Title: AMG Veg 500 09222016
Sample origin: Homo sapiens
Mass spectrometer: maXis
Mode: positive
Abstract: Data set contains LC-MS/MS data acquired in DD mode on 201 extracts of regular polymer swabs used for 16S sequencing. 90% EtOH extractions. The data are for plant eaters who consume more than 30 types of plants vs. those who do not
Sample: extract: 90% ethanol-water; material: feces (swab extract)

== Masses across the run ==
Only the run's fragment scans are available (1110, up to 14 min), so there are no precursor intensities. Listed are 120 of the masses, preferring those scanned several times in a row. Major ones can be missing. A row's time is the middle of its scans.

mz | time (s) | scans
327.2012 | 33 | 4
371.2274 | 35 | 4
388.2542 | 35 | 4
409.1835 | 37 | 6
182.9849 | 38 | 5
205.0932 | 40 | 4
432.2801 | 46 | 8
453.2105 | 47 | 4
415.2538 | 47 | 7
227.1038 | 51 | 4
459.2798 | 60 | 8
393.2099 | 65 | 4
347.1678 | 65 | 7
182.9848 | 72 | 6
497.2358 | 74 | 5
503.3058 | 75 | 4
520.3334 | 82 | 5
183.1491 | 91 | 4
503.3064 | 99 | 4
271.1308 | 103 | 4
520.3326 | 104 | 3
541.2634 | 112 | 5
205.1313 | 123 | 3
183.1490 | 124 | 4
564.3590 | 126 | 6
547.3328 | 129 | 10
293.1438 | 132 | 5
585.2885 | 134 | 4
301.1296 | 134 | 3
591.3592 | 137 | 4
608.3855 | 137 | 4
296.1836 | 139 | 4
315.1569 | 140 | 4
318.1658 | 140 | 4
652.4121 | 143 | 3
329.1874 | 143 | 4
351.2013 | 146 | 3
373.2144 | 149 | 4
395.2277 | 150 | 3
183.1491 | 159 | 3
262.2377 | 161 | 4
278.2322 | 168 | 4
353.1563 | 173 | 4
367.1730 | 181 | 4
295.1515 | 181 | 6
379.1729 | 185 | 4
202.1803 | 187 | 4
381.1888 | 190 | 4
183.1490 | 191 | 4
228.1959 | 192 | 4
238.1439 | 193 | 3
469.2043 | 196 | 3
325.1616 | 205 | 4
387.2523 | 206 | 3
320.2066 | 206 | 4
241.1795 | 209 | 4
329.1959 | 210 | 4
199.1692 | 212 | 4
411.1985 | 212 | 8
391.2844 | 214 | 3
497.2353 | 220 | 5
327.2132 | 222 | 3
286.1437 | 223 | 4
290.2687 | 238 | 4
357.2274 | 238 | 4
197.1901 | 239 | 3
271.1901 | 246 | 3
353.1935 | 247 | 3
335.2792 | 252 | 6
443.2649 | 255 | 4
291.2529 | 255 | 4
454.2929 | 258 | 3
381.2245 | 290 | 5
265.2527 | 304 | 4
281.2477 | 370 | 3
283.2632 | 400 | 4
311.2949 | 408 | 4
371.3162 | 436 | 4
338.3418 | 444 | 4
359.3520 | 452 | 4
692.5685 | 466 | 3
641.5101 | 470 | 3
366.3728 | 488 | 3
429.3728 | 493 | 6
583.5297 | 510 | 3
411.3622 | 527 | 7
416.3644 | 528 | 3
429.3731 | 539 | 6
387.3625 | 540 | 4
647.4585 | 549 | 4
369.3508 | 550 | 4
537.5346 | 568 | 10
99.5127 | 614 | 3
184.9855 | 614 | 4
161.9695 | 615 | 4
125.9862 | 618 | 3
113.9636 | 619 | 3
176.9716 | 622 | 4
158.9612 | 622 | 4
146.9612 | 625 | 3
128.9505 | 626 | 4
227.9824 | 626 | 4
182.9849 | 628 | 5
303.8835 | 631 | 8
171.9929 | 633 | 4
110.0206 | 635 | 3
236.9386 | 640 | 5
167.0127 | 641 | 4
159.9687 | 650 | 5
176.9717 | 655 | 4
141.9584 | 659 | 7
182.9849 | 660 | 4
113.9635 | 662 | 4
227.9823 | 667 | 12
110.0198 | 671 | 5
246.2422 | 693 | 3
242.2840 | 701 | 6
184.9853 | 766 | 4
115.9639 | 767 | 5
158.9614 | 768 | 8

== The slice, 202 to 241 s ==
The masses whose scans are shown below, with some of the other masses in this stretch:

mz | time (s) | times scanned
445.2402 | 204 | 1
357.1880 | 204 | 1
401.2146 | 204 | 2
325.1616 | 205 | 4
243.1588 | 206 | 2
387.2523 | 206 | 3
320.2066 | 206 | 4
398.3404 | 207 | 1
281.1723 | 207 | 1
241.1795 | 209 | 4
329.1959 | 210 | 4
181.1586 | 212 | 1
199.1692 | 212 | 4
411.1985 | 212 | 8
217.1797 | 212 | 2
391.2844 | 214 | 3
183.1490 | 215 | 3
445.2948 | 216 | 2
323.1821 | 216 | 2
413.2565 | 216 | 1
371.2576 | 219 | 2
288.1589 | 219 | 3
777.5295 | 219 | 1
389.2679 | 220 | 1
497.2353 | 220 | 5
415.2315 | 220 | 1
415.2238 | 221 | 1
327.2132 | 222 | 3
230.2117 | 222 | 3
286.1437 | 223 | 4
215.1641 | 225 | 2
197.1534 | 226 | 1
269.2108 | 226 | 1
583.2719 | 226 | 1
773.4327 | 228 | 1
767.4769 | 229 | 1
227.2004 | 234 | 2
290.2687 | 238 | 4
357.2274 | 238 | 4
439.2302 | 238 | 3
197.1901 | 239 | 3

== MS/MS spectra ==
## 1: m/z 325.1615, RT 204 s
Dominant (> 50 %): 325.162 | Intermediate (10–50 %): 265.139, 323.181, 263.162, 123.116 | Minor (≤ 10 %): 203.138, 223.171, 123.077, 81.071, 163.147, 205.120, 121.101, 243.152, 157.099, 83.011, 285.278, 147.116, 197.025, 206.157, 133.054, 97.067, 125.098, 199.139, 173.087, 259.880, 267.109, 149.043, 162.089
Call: Mass differences fit C2H4O2 to 265.139. Best ion formula, uncertain: C15H26NaO6+. Confidence 0.57.

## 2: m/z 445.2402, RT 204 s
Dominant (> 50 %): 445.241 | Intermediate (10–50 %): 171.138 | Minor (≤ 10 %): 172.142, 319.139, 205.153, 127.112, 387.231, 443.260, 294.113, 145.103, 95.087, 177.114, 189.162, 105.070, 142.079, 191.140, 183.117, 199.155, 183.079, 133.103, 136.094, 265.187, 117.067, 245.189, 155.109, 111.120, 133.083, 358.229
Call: The ion is C20H38NaO9+. A better scan would help confirm this.

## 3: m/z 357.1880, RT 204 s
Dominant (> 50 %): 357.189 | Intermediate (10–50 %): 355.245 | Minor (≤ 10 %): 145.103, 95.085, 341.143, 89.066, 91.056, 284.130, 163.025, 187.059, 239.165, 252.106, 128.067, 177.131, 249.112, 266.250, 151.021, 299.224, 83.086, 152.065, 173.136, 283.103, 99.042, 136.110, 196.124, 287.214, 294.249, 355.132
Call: Fragments with one fitting formula: 95.085 C7H11+, 83.086 C6H11+. No formula scored well. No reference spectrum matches.

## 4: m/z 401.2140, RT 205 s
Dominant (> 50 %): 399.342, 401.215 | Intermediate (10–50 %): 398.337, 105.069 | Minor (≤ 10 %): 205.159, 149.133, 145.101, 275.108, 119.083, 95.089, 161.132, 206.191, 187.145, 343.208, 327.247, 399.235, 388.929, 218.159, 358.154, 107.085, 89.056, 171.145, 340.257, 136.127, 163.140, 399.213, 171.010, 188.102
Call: Best ion formula, uncertain: C18H34NaO8+. A better scan would help confirm this.

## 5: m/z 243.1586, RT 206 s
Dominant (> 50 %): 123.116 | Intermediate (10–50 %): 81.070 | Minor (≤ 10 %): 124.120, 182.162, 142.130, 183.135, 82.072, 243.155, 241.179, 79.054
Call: Ion C13H23O4+, likely [M+H]+ of C13H22O4; structure open. Confidence 0.92.

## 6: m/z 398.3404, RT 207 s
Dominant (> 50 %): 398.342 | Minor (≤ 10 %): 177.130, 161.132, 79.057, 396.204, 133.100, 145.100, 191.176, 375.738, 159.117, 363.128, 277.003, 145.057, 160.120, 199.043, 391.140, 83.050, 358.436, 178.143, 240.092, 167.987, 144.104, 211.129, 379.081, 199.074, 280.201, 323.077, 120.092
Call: Best ion formula, uncertain: C27H44NO+. A better scan would help confirm this.

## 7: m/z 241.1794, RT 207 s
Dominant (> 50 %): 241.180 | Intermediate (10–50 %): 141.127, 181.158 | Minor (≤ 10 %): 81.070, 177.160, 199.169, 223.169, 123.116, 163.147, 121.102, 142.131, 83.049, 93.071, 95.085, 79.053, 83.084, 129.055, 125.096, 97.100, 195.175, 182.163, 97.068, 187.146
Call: The ion is C14H25O3+. Confidence 0.99.

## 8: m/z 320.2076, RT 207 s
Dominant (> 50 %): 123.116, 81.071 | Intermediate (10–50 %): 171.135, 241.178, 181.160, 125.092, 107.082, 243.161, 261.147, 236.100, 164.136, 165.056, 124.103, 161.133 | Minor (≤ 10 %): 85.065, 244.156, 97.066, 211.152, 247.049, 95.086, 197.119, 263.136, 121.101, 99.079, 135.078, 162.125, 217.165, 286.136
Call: Best ion formula, uncertain: C15H30NO6+. A better scan would help confirm this.

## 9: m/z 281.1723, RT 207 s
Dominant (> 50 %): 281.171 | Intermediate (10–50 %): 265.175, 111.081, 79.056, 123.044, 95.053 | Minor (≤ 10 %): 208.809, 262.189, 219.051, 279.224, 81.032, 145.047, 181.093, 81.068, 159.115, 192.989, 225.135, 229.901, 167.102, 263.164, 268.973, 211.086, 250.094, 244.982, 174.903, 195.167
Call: Fragments with one fitting formula: 111.081 C7H11O+. No formula scored well. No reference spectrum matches.

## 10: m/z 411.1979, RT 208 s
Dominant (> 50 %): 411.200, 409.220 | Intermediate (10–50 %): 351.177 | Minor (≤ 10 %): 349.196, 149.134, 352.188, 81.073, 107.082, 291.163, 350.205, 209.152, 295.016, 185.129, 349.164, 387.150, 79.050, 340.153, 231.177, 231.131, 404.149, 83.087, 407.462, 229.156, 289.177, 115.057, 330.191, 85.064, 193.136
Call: Mass differences fit C2H4O2 to 351.177. The ion is C19H32NaO8+. A better scan would help confirm this.

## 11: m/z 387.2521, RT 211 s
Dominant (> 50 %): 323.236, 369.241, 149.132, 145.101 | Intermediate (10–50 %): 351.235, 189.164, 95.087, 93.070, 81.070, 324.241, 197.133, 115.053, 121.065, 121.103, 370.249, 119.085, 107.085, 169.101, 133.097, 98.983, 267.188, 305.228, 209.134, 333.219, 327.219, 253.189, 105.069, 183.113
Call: The ion is C24H35O4+. Confidence 0.99. Likely class: Steroids and steroid derivatives.

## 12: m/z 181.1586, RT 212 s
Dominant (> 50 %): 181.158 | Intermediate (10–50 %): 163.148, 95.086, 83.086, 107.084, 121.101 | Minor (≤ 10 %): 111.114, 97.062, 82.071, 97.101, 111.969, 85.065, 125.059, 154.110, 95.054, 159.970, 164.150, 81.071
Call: The ion is C12H21O+. Confidence 1.00.

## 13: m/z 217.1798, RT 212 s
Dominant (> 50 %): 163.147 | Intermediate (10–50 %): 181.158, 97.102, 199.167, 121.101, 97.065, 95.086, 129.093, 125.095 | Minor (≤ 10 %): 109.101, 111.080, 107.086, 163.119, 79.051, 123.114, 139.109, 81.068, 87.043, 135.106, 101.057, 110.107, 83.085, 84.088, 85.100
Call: Ion C12H25O3+, likely [M+H]+ of C12H24O3; structure open. Confidence 0.98.

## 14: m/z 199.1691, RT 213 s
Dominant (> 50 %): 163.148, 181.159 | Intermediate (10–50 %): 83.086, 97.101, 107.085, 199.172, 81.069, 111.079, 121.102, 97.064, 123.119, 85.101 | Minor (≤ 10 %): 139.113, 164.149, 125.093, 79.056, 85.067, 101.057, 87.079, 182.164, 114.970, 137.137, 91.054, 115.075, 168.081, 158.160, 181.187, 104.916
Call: Elutes with scan 13, and together they fit one molecule, C12H24O3, as [M+H]+ there and [M+H-H2O]+ here. The ion is then C12H23O2+.

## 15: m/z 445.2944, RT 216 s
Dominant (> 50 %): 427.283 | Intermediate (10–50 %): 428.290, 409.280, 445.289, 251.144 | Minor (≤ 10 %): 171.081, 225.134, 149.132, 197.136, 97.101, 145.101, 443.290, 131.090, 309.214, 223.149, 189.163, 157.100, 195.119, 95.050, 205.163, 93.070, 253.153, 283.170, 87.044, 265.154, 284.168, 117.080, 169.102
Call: The ion is C27H41O5+. Confidence 0.94.

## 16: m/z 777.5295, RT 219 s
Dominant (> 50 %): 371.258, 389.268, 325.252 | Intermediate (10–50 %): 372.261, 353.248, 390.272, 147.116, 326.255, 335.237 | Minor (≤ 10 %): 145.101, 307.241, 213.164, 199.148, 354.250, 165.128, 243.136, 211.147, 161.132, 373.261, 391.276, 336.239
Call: The ion is C48H73O8+. Confidence 1.00. Likely class: Steroids and steroid derivatives.

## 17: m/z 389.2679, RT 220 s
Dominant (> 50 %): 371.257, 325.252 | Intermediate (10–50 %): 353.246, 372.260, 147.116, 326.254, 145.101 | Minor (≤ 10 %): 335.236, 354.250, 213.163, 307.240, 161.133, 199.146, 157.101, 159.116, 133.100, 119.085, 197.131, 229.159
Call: The ion is C24H37O4+. Confidence 1.00. Likely class: Steroids and steroid derivatives.

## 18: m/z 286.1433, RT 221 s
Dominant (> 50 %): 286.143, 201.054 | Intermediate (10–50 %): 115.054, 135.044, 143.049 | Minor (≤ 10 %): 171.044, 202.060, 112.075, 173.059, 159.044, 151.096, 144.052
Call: Level 2: Piperine | C17H19NO3 | [M+H]+ | O=C(C=CC=Cc1ccc2c(c1)OCO2)N1CCCCC1 A positional isomer or stereoisomer could give the same spectrum. Compound class: Alkaloids and derivatives.

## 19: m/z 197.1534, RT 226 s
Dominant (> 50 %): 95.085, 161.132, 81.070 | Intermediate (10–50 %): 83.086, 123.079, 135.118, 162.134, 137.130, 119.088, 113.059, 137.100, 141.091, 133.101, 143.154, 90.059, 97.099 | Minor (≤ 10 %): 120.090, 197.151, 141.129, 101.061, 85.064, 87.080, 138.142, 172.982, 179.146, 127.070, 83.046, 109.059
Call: The ion is C12H21O2+. Confidence 1.00.

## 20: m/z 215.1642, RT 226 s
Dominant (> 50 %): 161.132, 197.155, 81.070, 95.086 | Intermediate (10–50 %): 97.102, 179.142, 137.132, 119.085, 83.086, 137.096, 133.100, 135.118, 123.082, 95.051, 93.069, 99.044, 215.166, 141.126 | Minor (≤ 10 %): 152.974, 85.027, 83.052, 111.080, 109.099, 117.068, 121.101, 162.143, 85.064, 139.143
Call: Ion C12H23O3+, likely [M+H]+ of C12H22O3; structure open. Confidence 0.97.

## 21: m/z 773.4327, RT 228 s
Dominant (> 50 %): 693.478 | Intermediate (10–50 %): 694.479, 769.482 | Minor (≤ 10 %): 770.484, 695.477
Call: Mass differences fit SO3 to 693.478. Best ion formula, uncertain: C34H70NaO15S+. Another ion of the same compound would help confirm this. Confidence 0.64.

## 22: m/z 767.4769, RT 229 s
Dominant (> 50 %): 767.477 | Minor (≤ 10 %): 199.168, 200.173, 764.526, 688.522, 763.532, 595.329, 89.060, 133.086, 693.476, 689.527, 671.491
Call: Mass differences fit C2H2O3 to 693.476. Tentatively CCCCCCCCCC(=O)OCCOCCOCCOCCOCCOCCOCCOCCOCCOCCOCCOCCOCCO (C36H72O15, [M+Na]+). Confidence 0.52.
Candidates for C36H72O15 [M+Na]+, with the chance of each:
CCCCCCCCCC(=O)OCCOCCOCCOCCOCCOCCOCCOCCOCCOCCOCCOCCOCCO 52%
other 48%

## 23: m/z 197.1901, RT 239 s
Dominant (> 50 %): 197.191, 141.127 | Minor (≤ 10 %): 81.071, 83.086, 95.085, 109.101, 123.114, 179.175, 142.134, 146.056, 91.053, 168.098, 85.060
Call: Mass differences fit C4H8 to 141.127. Best ion formula, uncertain: C13H25O+. The call may need more than this one scan. Confidence 0.84.

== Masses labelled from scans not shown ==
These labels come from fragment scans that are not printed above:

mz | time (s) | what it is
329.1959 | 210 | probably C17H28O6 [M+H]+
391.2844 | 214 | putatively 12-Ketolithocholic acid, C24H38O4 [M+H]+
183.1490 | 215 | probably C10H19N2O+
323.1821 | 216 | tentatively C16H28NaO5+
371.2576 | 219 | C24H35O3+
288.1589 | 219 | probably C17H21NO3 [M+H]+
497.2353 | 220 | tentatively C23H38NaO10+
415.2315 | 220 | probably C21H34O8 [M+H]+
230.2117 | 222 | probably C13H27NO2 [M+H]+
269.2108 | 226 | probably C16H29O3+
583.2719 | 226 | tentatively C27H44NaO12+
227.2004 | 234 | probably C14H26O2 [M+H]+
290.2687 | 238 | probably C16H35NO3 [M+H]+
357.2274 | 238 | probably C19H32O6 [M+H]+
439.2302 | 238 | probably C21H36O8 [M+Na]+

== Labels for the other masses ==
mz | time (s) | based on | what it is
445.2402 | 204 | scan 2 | probably C20H38NaO9+
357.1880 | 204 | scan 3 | unknown
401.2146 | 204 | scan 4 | tentatively C18H34NaO8+
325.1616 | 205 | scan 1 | tentatively C15H26NaO6+
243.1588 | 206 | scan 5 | probably C13H22O4 [M+H]+
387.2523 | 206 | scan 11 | C24H35O4+
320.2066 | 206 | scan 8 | tentatively C15H30NO6+
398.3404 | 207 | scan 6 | tentatively C27H44NO+
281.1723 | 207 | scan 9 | unknown
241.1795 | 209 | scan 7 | C14H25O3+
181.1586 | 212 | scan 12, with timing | probably [M+H-2H2O]+ of the molecule that gives 217.1797 (C12H24O3)
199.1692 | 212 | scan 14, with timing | probably [M+H-H2O]+ of the molecule that gives 217.1797 (C12H24O3)
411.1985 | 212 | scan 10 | probably C19H32NaO8+
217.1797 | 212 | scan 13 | probably C12H24O3 [M+H]+
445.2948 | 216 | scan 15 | C27H41O5+
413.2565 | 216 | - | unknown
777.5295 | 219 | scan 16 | C48H73O8+
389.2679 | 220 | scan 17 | C24H37O4+
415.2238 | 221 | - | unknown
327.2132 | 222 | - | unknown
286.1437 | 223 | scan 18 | putatively Piperine, C17H19NO3 [M+H]+
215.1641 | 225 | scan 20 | probably C12H22O3 [M+H]+
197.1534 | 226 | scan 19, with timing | probably [M+H-H2O]+ of the molecule that gives 215.1641 (C12H22O3)
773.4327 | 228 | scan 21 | tentatively C34H70NaO15S+
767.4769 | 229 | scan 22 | tentatively CCCCCCCCCC(=O)OCCOCCOCCOCCOCCOCCOCCOCCOCCOCCOCCOCCOCCO, C36H72O15 [M+Na]+, usually a lab contaminant
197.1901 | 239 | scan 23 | tentatively C13H25O+

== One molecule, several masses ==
- At 212 s, 3 masses probably come from one molecule, C12H24O3: 217.1797 [M+H]+, 199.1692 [M+H-H2O]+ and 181.1586 [M+H-2H2O]+.
- At 225 s, 2 masses probably come from one molecule, C12H22O3: 215.1641 [M+H]+ and 197.1534 [M+H-H2O]+.